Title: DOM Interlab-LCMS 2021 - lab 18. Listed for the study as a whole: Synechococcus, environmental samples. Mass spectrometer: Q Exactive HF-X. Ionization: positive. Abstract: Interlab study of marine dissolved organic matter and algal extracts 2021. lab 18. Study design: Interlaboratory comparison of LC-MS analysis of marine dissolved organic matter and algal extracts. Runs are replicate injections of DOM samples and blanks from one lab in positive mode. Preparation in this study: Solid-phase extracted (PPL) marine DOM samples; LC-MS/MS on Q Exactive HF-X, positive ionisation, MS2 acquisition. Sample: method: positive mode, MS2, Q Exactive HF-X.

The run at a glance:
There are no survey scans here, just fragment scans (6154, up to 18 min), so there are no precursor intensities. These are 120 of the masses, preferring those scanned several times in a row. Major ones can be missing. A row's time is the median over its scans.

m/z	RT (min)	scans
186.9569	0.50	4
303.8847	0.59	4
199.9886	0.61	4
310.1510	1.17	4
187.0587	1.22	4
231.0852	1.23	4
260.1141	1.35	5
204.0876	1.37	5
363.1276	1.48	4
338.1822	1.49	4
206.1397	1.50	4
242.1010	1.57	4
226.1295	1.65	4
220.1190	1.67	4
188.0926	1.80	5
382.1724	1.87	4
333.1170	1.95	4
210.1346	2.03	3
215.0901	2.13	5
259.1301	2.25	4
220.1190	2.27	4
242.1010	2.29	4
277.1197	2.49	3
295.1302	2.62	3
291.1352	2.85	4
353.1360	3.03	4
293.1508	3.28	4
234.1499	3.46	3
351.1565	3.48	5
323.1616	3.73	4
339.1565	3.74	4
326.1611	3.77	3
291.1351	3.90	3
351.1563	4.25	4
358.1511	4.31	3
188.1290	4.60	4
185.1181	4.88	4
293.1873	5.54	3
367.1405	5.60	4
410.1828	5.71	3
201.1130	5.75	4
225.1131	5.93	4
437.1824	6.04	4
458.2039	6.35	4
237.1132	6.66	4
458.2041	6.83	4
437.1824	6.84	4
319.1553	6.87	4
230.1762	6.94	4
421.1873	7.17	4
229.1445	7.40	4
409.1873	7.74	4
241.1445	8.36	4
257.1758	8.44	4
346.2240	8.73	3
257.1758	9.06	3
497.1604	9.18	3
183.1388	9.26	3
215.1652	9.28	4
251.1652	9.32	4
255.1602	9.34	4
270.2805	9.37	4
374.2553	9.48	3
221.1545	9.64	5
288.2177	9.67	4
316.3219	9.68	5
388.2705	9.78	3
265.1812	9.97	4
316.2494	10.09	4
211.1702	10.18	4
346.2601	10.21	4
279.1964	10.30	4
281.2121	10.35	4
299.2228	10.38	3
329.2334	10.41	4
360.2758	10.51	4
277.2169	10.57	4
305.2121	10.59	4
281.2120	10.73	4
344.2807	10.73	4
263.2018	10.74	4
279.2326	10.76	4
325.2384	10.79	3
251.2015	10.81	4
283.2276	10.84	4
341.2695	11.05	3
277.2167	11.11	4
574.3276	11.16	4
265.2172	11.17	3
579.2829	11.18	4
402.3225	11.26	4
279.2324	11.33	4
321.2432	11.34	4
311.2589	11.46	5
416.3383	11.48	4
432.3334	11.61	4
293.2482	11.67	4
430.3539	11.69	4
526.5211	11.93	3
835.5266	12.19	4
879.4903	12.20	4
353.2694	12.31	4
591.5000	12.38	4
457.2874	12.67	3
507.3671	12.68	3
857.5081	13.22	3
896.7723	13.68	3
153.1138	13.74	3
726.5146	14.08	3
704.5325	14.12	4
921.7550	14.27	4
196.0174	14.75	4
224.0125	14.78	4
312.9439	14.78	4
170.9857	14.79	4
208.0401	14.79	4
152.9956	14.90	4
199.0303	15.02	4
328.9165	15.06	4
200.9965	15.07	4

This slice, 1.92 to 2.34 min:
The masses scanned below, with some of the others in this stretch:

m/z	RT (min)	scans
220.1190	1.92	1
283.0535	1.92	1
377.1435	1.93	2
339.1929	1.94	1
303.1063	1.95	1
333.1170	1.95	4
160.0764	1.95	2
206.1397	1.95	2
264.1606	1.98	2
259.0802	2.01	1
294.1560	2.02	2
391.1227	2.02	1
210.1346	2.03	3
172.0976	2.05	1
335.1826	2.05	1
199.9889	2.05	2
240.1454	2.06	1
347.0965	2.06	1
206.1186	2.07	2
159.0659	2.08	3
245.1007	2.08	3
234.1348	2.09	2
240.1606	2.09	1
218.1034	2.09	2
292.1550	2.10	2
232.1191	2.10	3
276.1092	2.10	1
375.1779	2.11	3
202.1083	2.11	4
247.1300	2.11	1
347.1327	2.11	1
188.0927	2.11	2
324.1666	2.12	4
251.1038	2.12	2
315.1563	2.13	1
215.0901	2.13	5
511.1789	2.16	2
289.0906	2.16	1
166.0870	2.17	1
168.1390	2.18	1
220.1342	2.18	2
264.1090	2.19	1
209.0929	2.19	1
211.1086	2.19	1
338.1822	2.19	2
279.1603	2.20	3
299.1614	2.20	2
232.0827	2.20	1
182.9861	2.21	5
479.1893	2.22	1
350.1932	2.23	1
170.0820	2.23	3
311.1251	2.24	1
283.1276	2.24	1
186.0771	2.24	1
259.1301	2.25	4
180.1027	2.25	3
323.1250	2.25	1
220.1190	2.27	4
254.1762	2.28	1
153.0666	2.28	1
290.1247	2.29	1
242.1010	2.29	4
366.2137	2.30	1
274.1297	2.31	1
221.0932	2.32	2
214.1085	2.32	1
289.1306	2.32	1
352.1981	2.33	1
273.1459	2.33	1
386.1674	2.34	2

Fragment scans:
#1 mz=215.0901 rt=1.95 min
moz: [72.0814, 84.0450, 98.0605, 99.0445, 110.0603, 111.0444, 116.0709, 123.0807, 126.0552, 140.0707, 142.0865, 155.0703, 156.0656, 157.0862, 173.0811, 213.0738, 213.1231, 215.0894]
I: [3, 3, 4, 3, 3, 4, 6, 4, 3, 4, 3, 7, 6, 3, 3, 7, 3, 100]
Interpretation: Ion formula C8H16NaO5+; adduct and structure open. This ion alone may not settle the call.

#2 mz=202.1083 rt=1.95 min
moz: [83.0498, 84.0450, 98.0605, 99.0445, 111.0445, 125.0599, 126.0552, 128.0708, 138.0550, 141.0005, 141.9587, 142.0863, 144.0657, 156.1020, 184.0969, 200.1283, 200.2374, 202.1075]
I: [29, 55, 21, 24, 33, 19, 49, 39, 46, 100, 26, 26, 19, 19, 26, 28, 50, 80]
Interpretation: Ion formula C9H16NO4+; adduct and structure open.
Assigned peaks: 202.1075: C9H16NO4+ (precursor) | 184.0969: C9H14NO3+ (H2O lost) | 156.1020: C8H14NO2+ (CH2O2 lost) | 144.0657: C6H10NO3+ (C3H6O lost) | 142.0863: C7H12NO2+ (C2H4O2 lost) | 138.0550: C7H8NO2+ | 128.0708: C6H10NO2+ (C3H6O2 lost) | 126.0552: C6H8NO2+ (C3H8O2 lost) | 125.0599: C7H9O2+ (C2H7NO2 lost) | 111.0445: C6H7O2+ (C3H9NO2 lost) | 99.0445: C5H7O2+ | 98.0605: C5H8NO+ | 84.0450: C4H6NO+ | 83.0498: C5H7O+

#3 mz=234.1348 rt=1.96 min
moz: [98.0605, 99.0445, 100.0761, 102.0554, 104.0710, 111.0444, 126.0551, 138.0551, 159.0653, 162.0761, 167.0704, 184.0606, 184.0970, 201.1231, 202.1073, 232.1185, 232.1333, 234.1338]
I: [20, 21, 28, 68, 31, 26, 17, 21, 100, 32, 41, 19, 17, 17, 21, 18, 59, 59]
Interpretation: Best ion formula, uncertain: C10H20NO5+.
Assigned peaks: 234.1338: C10H20NO5+ (precursor) | 202.1073: C9H16NO4+ (CH4O lost) | 184.0970: C9H14NO3+ | 167.0704: C9H11O3+ | 162.0761: C6H12NO4+ (C4H8O lost) | 159.0653: C7H11O4+ (C3H9NO lost) | 138.0551: C7H8NO2+ | 126.0551: C6H8NO2+ | 111.0444: C6H7O2+ | 104.0710: C4H10NO2+ | 102.0554: C4H8NO2+ | 100.0761: C5H10NO+ | 99.0445: C5H7O2+ | 98.0605: C5H8NO+

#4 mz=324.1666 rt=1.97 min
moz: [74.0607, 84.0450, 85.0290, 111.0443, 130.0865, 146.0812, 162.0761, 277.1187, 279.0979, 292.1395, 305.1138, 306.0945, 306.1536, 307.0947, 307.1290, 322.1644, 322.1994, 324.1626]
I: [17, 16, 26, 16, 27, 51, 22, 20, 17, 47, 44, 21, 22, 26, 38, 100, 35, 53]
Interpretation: C13H26NO8+; most likely C13H25NO8 as [M+H]+. No structure assigned. Likely class: Organooxygen compounds.
Assigned peaks: 324.1626: C13H26NO8+ (precursor) | 306.1536: C13H24NO7+ (H2O lost) | 292.1395: C12H22NO7+ (CH4O lost) | 162.0761: C6H12NO4+ | 146.0812: C6H12NO3+ | 130.0865: C6H12NO2+ | 111.0443: C6H7O2+ | 85.0290: C4H5O2+ | 84.0450: C4H6NO+ | 74.0607: C3H8NO+

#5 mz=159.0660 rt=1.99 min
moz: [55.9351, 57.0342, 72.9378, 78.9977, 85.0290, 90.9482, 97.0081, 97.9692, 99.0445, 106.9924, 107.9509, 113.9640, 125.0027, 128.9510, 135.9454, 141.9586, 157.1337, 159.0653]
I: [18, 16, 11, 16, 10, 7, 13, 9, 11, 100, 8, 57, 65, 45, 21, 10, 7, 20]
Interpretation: Best ion formula, uncertain: C7H11O4+. Possibly formed in the source. Some main peaks are unassigned, so the spectrum may be mixed.

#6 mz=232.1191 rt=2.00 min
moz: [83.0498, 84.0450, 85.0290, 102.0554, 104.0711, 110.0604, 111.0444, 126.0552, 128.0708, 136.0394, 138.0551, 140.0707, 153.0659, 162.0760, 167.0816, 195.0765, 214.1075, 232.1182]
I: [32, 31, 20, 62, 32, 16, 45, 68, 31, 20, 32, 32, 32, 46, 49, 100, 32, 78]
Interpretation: Best ion formula, uncertain: C10H18NO5+.
Assigned peaks: 232.1182: C10H18NO5+ (precursor) | 214.1075: C10H16NO4+ (H2O lost) | 162.0760: C6H12NO4+ (C4H6O lost) | 140.0707: C7H10NO2+ (C3H8O3 lost) | 138.0551: C7H8NO2+ | 136.0394: C7H6NO2+ | 128.0708: C6H10NO2+ | 126.0552: C6H8NO2+ | 111.0444: C6H7O2+ | 110.0604: C6H8NO+ | 104.0711: C4H10NO2+ | 102.0554: C4H8NO2+ | 85.0290: C4H5O2+ | 84.0450: C4H6NO+ | 83.0498: C5H7O+

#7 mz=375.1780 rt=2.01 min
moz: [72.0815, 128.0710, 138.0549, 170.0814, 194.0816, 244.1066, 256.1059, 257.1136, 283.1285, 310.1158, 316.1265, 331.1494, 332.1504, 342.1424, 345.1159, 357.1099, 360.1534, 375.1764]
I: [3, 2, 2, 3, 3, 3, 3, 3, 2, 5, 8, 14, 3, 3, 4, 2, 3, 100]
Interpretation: C16H27N2O8+; most likely C16H26N2O8 as [M+H]+. No structure assigned.
Assigned peaks: 375.1764: C16H27N2O8+ (precursor) | 360.1534: C15H24N2O8+• | 342.1424: C15H22N2O7+• | 331.1494: C14H23N2O7+ (C2H4O lost) | 316.1265: C13H20N2O7+• | 310.1158: C14H18N2O6+• | 283.1285: C13H19N2O5+ (C3H8O3 lost) | 257.1136: C11H17N2O5+ | 256.1059: C11H16N2O5+• | 244.1066: C10H16N2O5+• | 194.0816: C10H12NO3+ | 170.0814: C8H12NO3+ | 138.0549: C7H8NO2+ | 128.0710: C6H10NO2+ | 72.0815: C4H10N+

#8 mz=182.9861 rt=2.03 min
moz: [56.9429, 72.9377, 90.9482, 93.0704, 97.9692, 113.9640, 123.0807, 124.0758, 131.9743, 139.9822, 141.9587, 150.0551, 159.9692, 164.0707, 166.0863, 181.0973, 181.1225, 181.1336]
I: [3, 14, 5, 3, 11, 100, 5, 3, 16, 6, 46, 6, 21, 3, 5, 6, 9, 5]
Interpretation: Likely inorganic or metal-containing ion.

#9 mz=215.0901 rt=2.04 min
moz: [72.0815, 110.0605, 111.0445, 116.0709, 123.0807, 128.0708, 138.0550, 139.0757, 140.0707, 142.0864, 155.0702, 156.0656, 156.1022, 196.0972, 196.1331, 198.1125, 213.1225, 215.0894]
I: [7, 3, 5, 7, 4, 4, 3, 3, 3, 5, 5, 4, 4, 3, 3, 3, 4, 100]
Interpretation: Low-mass fragments fit 111.0445 C6H7O2+, 110.0605 C6H8NO+, 72.0815 C4H10N+.

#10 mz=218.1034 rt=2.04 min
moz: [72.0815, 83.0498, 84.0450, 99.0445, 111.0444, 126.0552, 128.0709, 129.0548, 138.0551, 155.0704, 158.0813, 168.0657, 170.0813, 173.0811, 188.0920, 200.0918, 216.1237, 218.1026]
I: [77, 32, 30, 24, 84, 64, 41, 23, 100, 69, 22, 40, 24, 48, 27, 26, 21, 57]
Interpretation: Ion formula C9H16NO5+; adduct and structure open.
Assigned peaks: 218.1026: C9H16NO5+ (precursor) | 200.0918: C9H14NO4+ (H2O lost) | 188.0920: C8H14NO4+ (CH2O lost) | 173.0811: C8H13O4+ (CH3NO lost) | 170.0813: C8H12NO3+ (CH4O2 lost) | 168.0657: C8H10NO3+ | 158.0813: C7H12NO3+ (C2H4O2 lost) | 155.0704: C8H11O3+ (CH5NO2 lost) | 138.0551: C7H8NO2+ | 129.0548: C6H9O3+ (C3H7NO2 lost) | 128.0709: C6H10NO2+ (C3H6O3 lost) | 126.0552: C6H8NO2+ (C3H8O3 lost) | 111.0444: C6H7O2+ | 99.0445: C5H7O2+ | 84.0450: C4H6NO+ | 83.0498: C5H7O+ | 72.0815: C4H10N+

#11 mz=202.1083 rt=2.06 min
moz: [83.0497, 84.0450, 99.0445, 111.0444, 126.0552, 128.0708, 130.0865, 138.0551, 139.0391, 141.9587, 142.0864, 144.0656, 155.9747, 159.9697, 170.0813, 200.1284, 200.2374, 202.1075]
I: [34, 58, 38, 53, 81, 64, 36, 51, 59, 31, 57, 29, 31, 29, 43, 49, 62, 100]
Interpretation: Ion formula C9H16NO4+; adduct and structure open.
Assigned peaks: 202.1075: C9H16NO4+ (precursor) | 170.0813: C8H12NO3+ (CH4O lost) | 144.0656: C6H10NO3+ (C3H6O lost) | 142.0864: C7H12NO2+ (C2H4O2 lost) | 139.0391: C7H7O3+ | 138.0551: C7H8NO2+ | 130.0865: C6H12NO2+ (C3H4O2 lost) | 128.0708: C6H10NO2+ (C3H6O2 lost) | 126.0552: C6H8NO2+ (C3H8O2 lost) | 111.0444: C6H7O2+ (C3H9NO2 lost) | 99.0445: C5H7O2+ | 84.0450: C4H6NO+ | 83.0497: C5H7O+

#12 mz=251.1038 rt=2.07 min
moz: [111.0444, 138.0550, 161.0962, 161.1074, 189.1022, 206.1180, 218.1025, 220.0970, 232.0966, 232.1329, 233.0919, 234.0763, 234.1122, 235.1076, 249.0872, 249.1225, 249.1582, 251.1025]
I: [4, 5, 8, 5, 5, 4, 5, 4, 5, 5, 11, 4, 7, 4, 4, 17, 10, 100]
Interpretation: Best ion formula, uncertain: C12H15N2O4+. This spectrum alone may not be enough to confirm it.

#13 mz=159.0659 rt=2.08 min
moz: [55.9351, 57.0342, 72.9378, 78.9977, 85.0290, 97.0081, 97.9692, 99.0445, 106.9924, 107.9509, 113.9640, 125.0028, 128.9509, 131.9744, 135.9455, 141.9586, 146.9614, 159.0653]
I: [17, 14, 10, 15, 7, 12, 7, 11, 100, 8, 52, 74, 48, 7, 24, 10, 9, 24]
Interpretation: Best ion formula, uncertain: C7H11O4+. Possibly formed in the source. Some main peaks are unassigned, so the spectrum may be mixed.

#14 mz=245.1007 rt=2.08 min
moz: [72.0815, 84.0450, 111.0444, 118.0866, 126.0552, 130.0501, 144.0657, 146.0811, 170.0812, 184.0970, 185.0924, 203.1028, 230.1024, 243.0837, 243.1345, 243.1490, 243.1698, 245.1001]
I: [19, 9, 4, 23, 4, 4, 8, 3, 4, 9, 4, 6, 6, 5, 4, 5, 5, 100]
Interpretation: Low-mass fragments fit 111.0444 C6H7O2+, 84.0450 C4H6NO+, 72.0815 C4H10N+. Commonly read as 84.0450 (glutamate or glutamine fragment), though other structures fit.

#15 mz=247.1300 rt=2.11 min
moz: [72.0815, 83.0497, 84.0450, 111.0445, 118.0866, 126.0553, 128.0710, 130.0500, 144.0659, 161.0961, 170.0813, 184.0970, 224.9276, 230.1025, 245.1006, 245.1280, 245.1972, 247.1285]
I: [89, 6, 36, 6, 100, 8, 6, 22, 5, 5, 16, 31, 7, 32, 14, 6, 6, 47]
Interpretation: Tentatively gamma-glutamylvaline, CC(C)C(NC(=O)CCC(N)C(=O)O)C(=O)O (C10H18N2O5, [M+H]+). Likely class: Carboxylic acids and derivatives.
Ranked candidates for C10H18N2O5 [M+H]+: gamma-glutamylvaline, CC(C)C(NC(=O)CCC(N)C(=O)O)C(=O)O 0.68 | 2-amino-5-[[(1S)-1-carboxybutyl]amino]-5-oxopentanoic acid, CCCC(NC(=O)CCC(N)C(=O)O)C(=O)O 0.04 | none of these 0.28
Assigned peaks: 247.1285: C10H19N2O5+ (precursor) | 230.1025: C10H16NO5+ (NH3 lost) | 184.0970: C9H14NO3+ (CH5NO2 lost) | 170.0813: C8H12NO3+ (C2H7NO2 lost) | 144.0659: C6H10NO3+ | 130.0500: C5H8NO3+ | 128.0710: C6H10NO2+ | 126.0553: C6H8NO2+ | 118.0866: C5H12NO2+ | 111.0445: C6H7O2+ | 84.0450: C4H6NO+ | 83.0497: C5H7O+ | 72.0815: C4H10N+

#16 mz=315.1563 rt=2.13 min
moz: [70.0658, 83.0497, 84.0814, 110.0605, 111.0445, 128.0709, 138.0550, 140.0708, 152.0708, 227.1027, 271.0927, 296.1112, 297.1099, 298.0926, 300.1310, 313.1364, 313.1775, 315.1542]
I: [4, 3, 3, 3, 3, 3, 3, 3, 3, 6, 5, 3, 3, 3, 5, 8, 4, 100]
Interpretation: Ion formula C14H23N2O6+; adduct and structure open.
Assigned peaks: 315.1542: C14H23N2O6+ (precursor) | 300.1310: C13H20N2O6+• | 271.0927: C11H15N2O6+ (C3H8 lost) | 227.1027: C10H15N2O4+ (C4H8O2 lost) | 152.0708: C8H10NO2+ | 140.0708: C7H10NO2+ | 138.0550: C7H8NO2+ | 128.0709: C6H10NO2+ | 111.0445: C6H7O2+ | 110.0605: C6H8NO+ | 84.0814: C5H10N+ | 83.0497: C5H7O+ | 70.0658: C4H8N+

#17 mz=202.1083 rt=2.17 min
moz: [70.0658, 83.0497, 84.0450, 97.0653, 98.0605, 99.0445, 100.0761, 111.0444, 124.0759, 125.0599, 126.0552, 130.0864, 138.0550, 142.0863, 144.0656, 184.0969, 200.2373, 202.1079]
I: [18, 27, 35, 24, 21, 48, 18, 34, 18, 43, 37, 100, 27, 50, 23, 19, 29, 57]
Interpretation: Ion formula C9H16NO4+; adduct and structure open.
Assigned peaks: 202.1079: C9H16NO4+ (precursor) | 184.0969: C9H14NO3+ (H2O lost) | 144.0656: C6H10NO3+ (C3H6O lost) | 142.0863: C7H12NO2+ (C2H4O2 lost) | 138.0550: C7H8NO2+ | 130.0864: C6H12NO2+ (C3H4O2 lost) | 126.0552: C6H8NO2+ (C3H8O2 lost) | 125.0599: C7H9O2+ (C2H7NO2 lost) | 124.0759: C7H10NO+ (C2H6O3 lost) | 111.0444: C6H7O2+ (C3H9NO2 lost) | 100.0761: C5H10NO+ | 99.0445: C5H7O2+ | 98.0605: C5H8NO+ | 97.0653: C6H9O+ | 84.0450: C4H6NO+ | 83.0497: C5H7O+ | 70.0658: C4H8N+

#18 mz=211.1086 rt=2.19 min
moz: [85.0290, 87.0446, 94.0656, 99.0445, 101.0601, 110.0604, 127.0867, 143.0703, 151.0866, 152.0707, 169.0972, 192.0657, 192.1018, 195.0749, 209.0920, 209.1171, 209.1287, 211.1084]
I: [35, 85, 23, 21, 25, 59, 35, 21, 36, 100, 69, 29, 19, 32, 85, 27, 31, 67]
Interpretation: Ion formula C10H15N2O3+; adduct and structure open.
Assigned peaks: 211.1084: C10H15N2O3+ (precursor) | 169.0972: C8H13N2O2+ (C2H2O lost) | 152.0707: C8H10NO2+ (C2H5NO lost) | 151.0866: C8H11N2O+ (C2H4O2 lost) | 143.0703: C7H11O3+ (C3H4N2 lost) | 127.0867: C6H11N2O+ (C4H4O2 lost) | 110.0604: C6H8NO+ | 101.0601: C5H9O2+ | 99.0445: C5H7O2+ | 94.0656: C6H8N+ | 87.0446: C4H7O2+ | 85.0290: C4H5O2+

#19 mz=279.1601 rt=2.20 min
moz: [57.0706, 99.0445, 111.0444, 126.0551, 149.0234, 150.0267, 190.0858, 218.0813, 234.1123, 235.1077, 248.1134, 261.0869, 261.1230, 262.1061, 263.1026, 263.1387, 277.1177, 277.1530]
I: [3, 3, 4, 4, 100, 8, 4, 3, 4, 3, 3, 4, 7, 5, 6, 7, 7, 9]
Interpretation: C16H23O4+; most likely C16H22O4 as [M+H]+. No structure assigned.
Ranked candidates for C16H22O4 [M+H]+: Dibutyl phthalate, CCCCOC(=O)c1ccccc1C(=O)OCCCC 0.24 | Diisobutyl phthalate, CC(C)COC(=O)c1ccccc1C(=O)OCC(C)C 0.05 | Butyl isobutyl phthalate, CCCCOC(=O)c1ccccc1C(=O)OCC(C)C 0.03 | none of these 0.68
Assigned peaks: 149.0234: C8H5O3+

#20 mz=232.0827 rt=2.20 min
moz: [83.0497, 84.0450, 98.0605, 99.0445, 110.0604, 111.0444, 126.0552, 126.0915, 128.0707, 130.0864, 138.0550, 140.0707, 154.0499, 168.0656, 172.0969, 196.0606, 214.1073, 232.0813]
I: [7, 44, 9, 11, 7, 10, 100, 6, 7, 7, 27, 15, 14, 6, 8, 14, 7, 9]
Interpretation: Ion formula C9H14NO6+; adduct and structure open.
Assigned peaks: 232.0813: C9H14NO6+ (precursor) | 196.0606: C9H10NO4+ (2 H2O lost) | 168.0656: C8H10NO3+ (CH2O2 + H2O lost) | 154.0499: C7H8NO3+ (C2H6O3 lost) | 140.0707: C7H10NO2+ (C2H4O4 lost) | 138.0550: C7H8NO2+ (C2H6O4 lost) | 130.0864: C6H12NO2+ | 128.0707: C6H10NO2+ | 126.0915: C7H12NO+ | 126.0552: C6H8NO2+ | 111.0444: C6H7O2+ | 110.0604: C6H8NO+ | 99.0445: C5H7O2+ | 98.0605: C5H8NO+ | 84.0450: C4H6NO+ | 83.0497: C5H7O+

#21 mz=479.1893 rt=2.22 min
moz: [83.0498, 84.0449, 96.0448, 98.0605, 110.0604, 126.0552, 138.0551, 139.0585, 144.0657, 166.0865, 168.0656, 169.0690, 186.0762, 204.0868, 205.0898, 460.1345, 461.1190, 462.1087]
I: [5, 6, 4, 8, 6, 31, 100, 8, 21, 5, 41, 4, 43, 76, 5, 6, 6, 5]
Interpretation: Likely (NAG)(NAM)-None, CC(=O)NC1C(OC2C(CO)OC(O)C(NC(C)=O)C2OC(C)C(=O)O)OC(CO)C(O)C1O or a close isomer (C19H32N2O13, [M+H-H2O]+).
Ranked candidates: (NAG)(NAM)-None, CC(=O)NC1C(OC2C(CO)OC(O)C(NC(C)=O)C2OC(C)C(=O)O)OC(CO)C(O)C1O as [M+H-H2O]+ 0.47 | (NAG)(anNAM)-None, CC(=O)NC1C(OC2C3COC(O3)C(NC(C)=O)C2OC(C)C(=O)O)OC(CO)C(O)C1O as [M+H]+ 0.07 | beta-MurNAc-(1->4)-GlcpNAc, CC(=O)NC1C(O)OC(CO)C(OC2OC(CO)C(O)C(OC(C)C(=O)O)C2NC(C)=O)C1O as [M+H-H2O]+ 0.07 | CC(=O)NC1C(OC(=O)C(C)OC2C(O)C(CO)OC(O)C2NC(C)=O)OC(CO)C(O)C1O as [M+H-H2O]+ 0.03 | none of these 0.36
Assigned peaks: 204.0868: C8H14NO5+ | 186.0762: C8H12NO4+ | 168.0656: C8H10NO3+ | 166.0865: C9H12NO2+ | 144.0657: C6H10NO3+ | 138.0551: C7H8NO2+ | 126.0552: C6H8NO2+ | 110.0604: C6H8NO+ | 98.0605: C5H8NO+ | 96.0448: C5H6NO+ | 84.0449: C4H6NO+ | 83.0498: C5H7O+

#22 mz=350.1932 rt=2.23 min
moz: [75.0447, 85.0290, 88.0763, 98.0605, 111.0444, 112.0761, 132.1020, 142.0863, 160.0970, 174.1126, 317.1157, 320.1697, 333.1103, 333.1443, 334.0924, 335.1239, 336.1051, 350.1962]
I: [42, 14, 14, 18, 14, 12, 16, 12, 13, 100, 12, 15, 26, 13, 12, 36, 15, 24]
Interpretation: Best ion formula, uncertain: C14H28N3O7+.
Assigned peaks: 350.1962: C14H28N3O7+ (precursor) | 174.1126: C8H16NO3+ | 160.0970: C7H14NO3+ | 142.0863: C7H12NO2+ | 132.1020: C6H14NO2+ | 112.0761: C6H10NO+ | 111.0444: C6H7O2+ | 98.0605: C5H8NO+ | 88.0763: C4H10NO+ | 85.0290: C4H5O2+ | 75.0447: C3H7O2+

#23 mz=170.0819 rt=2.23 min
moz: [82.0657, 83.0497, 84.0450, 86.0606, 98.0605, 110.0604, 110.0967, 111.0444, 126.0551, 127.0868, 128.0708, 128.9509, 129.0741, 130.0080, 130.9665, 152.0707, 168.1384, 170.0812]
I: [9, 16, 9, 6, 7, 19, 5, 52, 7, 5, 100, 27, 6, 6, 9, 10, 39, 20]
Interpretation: Ion formula C8H12NO3+; adduct and structure open.
Assigned peaks: 170.0812: C8H12NO3+ (precursor) | 152.0707: C8H10NO2+ (H2O lost) | 128.0708: C6H10NO2+ (C2H2O lost) | 126.0551: C6H8NO2+ (C2H4O lost) | 111.0444: C6H7O2+ (C2H5NO lost) | 110.0604: C6H8NO+ (C2H4O2 lost) | 98.0605: C5H8NO+ (C3H4O2 lost) | 86.0606: C4H8NO+ (C4H4O2 lost) | 84.0450: C4H6NO+ (C4H6O2 lost) | 83.0497: C5H7O+ (C3H5NO2 lost) | 82.0657: C5H8N+ (C3H4O3 lost)

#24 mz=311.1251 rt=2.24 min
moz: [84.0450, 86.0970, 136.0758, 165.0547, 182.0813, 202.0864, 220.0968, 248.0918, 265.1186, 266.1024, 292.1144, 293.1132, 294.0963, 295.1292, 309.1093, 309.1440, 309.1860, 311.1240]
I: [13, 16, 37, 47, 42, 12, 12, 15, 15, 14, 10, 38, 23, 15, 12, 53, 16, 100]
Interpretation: Ion formula C14H19N2O6+; adduct and structure open. Likely class: Carboxylic acids and derivatives.
Assigned peaks: 311.1240: C14H19N2O6+ (precursor) | 294.0963: C14H16NO6+ (NH3 lost) | 293.1132: C14H17N2O5+ (H2O lost) | 266.1024: C13H16NO5+ (CH3NO lost) | 265.1186: C13H17N2O4+ (CH2O2 lost) | 248.0918: C13H14NO4+ (CH5NO2 lost) | 220.0968: C12H14NO3+ (C2H5NO3 lost) | 202.0864: C12H12NO2+ | 182.0813: C9H12NO3+ | 165.0547: C9H9O3+ | 136.0758: C8H10NO+ | 86.0970: C5H12N+ | 84.0450: C4H6NO+

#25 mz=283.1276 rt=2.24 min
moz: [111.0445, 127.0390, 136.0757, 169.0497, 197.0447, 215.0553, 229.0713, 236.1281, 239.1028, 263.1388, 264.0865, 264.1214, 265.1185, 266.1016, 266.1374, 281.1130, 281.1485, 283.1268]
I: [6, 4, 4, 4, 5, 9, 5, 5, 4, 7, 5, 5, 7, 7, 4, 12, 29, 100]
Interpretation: Losses from the precursor: NH3 to 266.1016. Low-mass fragments fit 111.0445 C6H7O2+.

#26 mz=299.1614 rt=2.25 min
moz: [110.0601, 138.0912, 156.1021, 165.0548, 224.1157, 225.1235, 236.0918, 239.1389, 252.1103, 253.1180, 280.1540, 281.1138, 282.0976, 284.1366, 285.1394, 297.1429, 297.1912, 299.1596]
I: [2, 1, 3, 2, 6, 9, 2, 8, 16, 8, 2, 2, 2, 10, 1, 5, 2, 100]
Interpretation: Best ion formula, uncertain: C14H23N2O5+.
Assigned peaks: 299.1596: C14H23N2O5+ (precursor) | 284.1366: C13H20N2O5+• | 253.1180: C12H17N2O4+ (C2H6O lost) | 252.1103: C12H16N2O4+• | 239.1389: C12H19N2O3+ (C2H4O2 lost) | 236.0918: C12H14NO4+ | 225.1235: C11H17N2O3+ (C3H6O2 lost) | 224.1157: C11H16N2O3+• | 165.0548: C9H9O3+ | 156.1021: C8H14NO2+ | 138.0912: C8H12NO+ | 110.0601: C6H8NO+

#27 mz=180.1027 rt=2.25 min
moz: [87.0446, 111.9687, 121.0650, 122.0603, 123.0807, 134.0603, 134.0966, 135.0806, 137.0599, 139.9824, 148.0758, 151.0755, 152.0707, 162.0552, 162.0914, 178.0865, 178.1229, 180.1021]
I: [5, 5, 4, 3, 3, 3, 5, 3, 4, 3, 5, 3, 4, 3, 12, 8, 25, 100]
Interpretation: Ion formula C10H14NO2+; adduct and structure open.
Assigned peaks: 180.1021: C10H14NO2+ (precursor) | 162.0914: C10H12NO+ (H2O lost) | 152.0707: C8H10NO2+ (C2H4 lost) | 151.0755: C9H11O2+ (CH3N lost) | 148.0758: C9H10NO+ (CH4O lost) | 137.0599: C8H9O2+ (C2H5N lost) | 135.0806: C9H11O+ (CH3NO lost) | 134.0966: C9H12N+ (CH2O2 lost) | 134.0603: C8H8NO+ (C2H6O lost) | 123.0807: C8H11O+ (C2H3NO lost) | 122.0603: C7H8NO+ (C3H6O lost) | 121.0650: C8H9O+ (C2H5NO lost) | 87.0446: C4H7O2+ (C6H7N lost)

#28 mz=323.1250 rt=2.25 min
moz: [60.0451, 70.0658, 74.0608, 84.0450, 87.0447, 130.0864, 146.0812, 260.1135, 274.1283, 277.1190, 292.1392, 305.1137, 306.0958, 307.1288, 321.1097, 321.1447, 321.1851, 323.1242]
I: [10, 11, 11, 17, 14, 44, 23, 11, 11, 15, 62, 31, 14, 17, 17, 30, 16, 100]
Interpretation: Best ion formula, uncertain: C15H19N2O6+. A better scan would help confirm this.
Assigned peaks: 323.1242: C15H19N2O6+ (precursor) | 305.1137: C15H17N2O5+ (H2O lost) | 277.1190: C14H17N2O4+ (CH2O2 lost) | 146.0812: C6H12NO3+ | 130.0864: C6H12NO2+ | 87.0447: C4H7O2+ | 84.0450: C4H6NO+ | 74.0608: C3H8NO+ | 70.0658: C4H8N+ | 60.0451: C2H6NO+

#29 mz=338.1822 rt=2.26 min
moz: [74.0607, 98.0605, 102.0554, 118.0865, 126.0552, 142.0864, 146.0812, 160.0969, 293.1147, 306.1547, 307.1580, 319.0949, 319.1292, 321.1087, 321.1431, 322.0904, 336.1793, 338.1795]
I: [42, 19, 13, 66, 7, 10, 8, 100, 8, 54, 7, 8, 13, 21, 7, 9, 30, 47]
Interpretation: Best ion formula, uncertain: C14H28NO8+.
Assigned peaks: 338.1795: C14H28NO8+ (precursor) | 306.1547: C13H24NO7+ (CH4O lost) | 160.0969: C7H14NO3+ | 146.0812: C6H12NO3+ | 142.0864: C7H12NO2+ | 126.0552: C6H8NO2+ | 118.0865: C5H12NO2+ | 102.0554: C4H8NO2+ | 98.0605: C5H8NO+ | 74.0607: C3H8NO+

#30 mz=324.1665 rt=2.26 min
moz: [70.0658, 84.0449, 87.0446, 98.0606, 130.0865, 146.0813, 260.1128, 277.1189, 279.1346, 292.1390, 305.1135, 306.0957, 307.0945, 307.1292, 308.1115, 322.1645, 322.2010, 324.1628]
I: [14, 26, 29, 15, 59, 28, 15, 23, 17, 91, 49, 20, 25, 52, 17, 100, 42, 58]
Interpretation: Best ion formula, uncertain: C13H26NO8+.

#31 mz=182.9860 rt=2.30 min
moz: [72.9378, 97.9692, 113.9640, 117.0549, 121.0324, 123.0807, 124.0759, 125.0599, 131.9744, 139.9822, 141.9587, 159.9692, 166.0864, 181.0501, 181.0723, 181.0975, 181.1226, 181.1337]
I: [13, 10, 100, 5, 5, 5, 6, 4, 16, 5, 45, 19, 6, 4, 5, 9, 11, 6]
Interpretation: Likely inorganic or metal-containing ion.

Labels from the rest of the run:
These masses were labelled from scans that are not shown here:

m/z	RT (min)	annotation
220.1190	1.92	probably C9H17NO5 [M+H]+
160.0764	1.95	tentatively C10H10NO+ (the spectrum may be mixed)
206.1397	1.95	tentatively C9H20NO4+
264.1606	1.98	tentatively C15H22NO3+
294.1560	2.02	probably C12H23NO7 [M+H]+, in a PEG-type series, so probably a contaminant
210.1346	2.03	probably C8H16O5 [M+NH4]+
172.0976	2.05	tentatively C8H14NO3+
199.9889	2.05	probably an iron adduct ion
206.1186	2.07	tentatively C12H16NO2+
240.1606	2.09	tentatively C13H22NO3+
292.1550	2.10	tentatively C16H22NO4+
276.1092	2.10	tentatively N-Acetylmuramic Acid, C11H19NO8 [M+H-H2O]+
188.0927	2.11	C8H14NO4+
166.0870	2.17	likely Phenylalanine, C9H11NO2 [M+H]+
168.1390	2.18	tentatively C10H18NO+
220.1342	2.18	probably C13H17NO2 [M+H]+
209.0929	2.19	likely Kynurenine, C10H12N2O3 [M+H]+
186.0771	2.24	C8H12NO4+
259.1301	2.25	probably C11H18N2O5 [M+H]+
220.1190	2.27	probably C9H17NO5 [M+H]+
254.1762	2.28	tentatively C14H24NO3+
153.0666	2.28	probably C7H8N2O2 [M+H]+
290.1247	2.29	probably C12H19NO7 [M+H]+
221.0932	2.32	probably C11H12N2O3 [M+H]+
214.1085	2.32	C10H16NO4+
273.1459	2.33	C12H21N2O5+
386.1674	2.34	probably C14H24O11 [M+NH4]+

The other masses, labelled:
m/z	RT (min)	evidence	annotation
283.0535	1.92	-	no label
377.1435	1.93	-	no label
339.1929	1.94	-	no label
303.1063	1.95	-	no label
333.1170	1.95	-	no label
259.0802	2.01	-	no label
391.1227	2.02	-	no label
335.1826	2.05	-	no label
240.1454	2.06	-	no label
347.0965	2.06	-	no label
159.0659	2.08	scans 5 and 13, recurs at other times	tentatively C7H11O4+ (the spectrum may be mixed) (perhaps background, or a peak's tail)
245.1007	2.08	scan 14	no label
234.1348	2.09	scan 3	tentatively C10H20NO5+
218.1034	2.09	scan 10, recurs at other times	C9H16NO5+ (perhaps background, or a peak's tail)
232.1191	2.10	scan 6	tentatively C10H18NO5+
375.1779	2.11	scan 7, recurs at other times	probably C16H26N2O8 [M+H]+ (perhaps background, or a peak's tail)
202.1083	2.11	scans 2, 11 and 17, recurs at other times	C9H16NO4+ (perhaps background, or a peak's tail)
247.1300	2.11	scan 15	tentatively gamma-glutamylvaline, C10H18N2O5 [M+H]+
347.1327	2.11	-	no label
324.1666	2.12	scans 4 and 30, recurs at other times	probably C13H25NO8 [M+H]+ (perhaps background, or a peak's tail)
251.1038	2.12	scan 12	tentatively C12H15N2O4+
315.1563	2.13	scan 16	C14H23N2O6+
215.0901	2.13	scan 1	probably C8H16NaO5+
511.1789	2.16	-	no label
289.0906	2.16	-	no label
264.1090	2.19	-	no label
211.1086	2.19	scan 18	C10H15N2O3+
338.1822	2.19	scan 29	tentatively C14H28NO8+, in a PEG-type series, so probably a contaminant
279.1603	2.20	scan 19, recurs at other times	probably C16H22O4 [M+H]+ (perhaps background, or a peak's tail)
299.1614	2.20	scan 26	tentatively C14H23N2O5+
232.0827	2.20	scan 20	C9H14NO6+
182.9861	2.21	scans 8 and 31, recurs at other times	probably an inorganic or metal-containing ion (perhaps background, or a peak's tail)
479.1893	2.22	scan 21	likely (NAG)(NAM)-None or an isomer, C19H32N2O13 [M+H-H2O]+
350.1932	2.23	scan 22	tentatively C14H28N3O7+
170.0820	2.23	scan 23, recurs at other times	C8H12NO3+ (perhaps background, or a peak's tail)
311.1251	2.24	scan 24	C14H19N2O6+
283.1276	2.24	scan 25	no label
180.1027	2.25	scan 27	C10H14NO2+
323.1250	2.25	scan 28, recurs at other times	tentatively C15H19N2O6+ (perhaps background, or a peak's tail)
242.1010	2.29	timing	probably [M+Na]+ of the molecule that gives 220.1190 (C9H17NO5)
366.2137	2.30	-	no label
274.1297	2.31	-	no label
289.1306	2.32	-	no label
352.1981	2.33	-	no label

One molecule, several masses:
- At 2.27 min, 2 masses probably come from one molecule, C9H17NO5: 220.1190 [M+H]+ and 242.1010 [M+Na]+.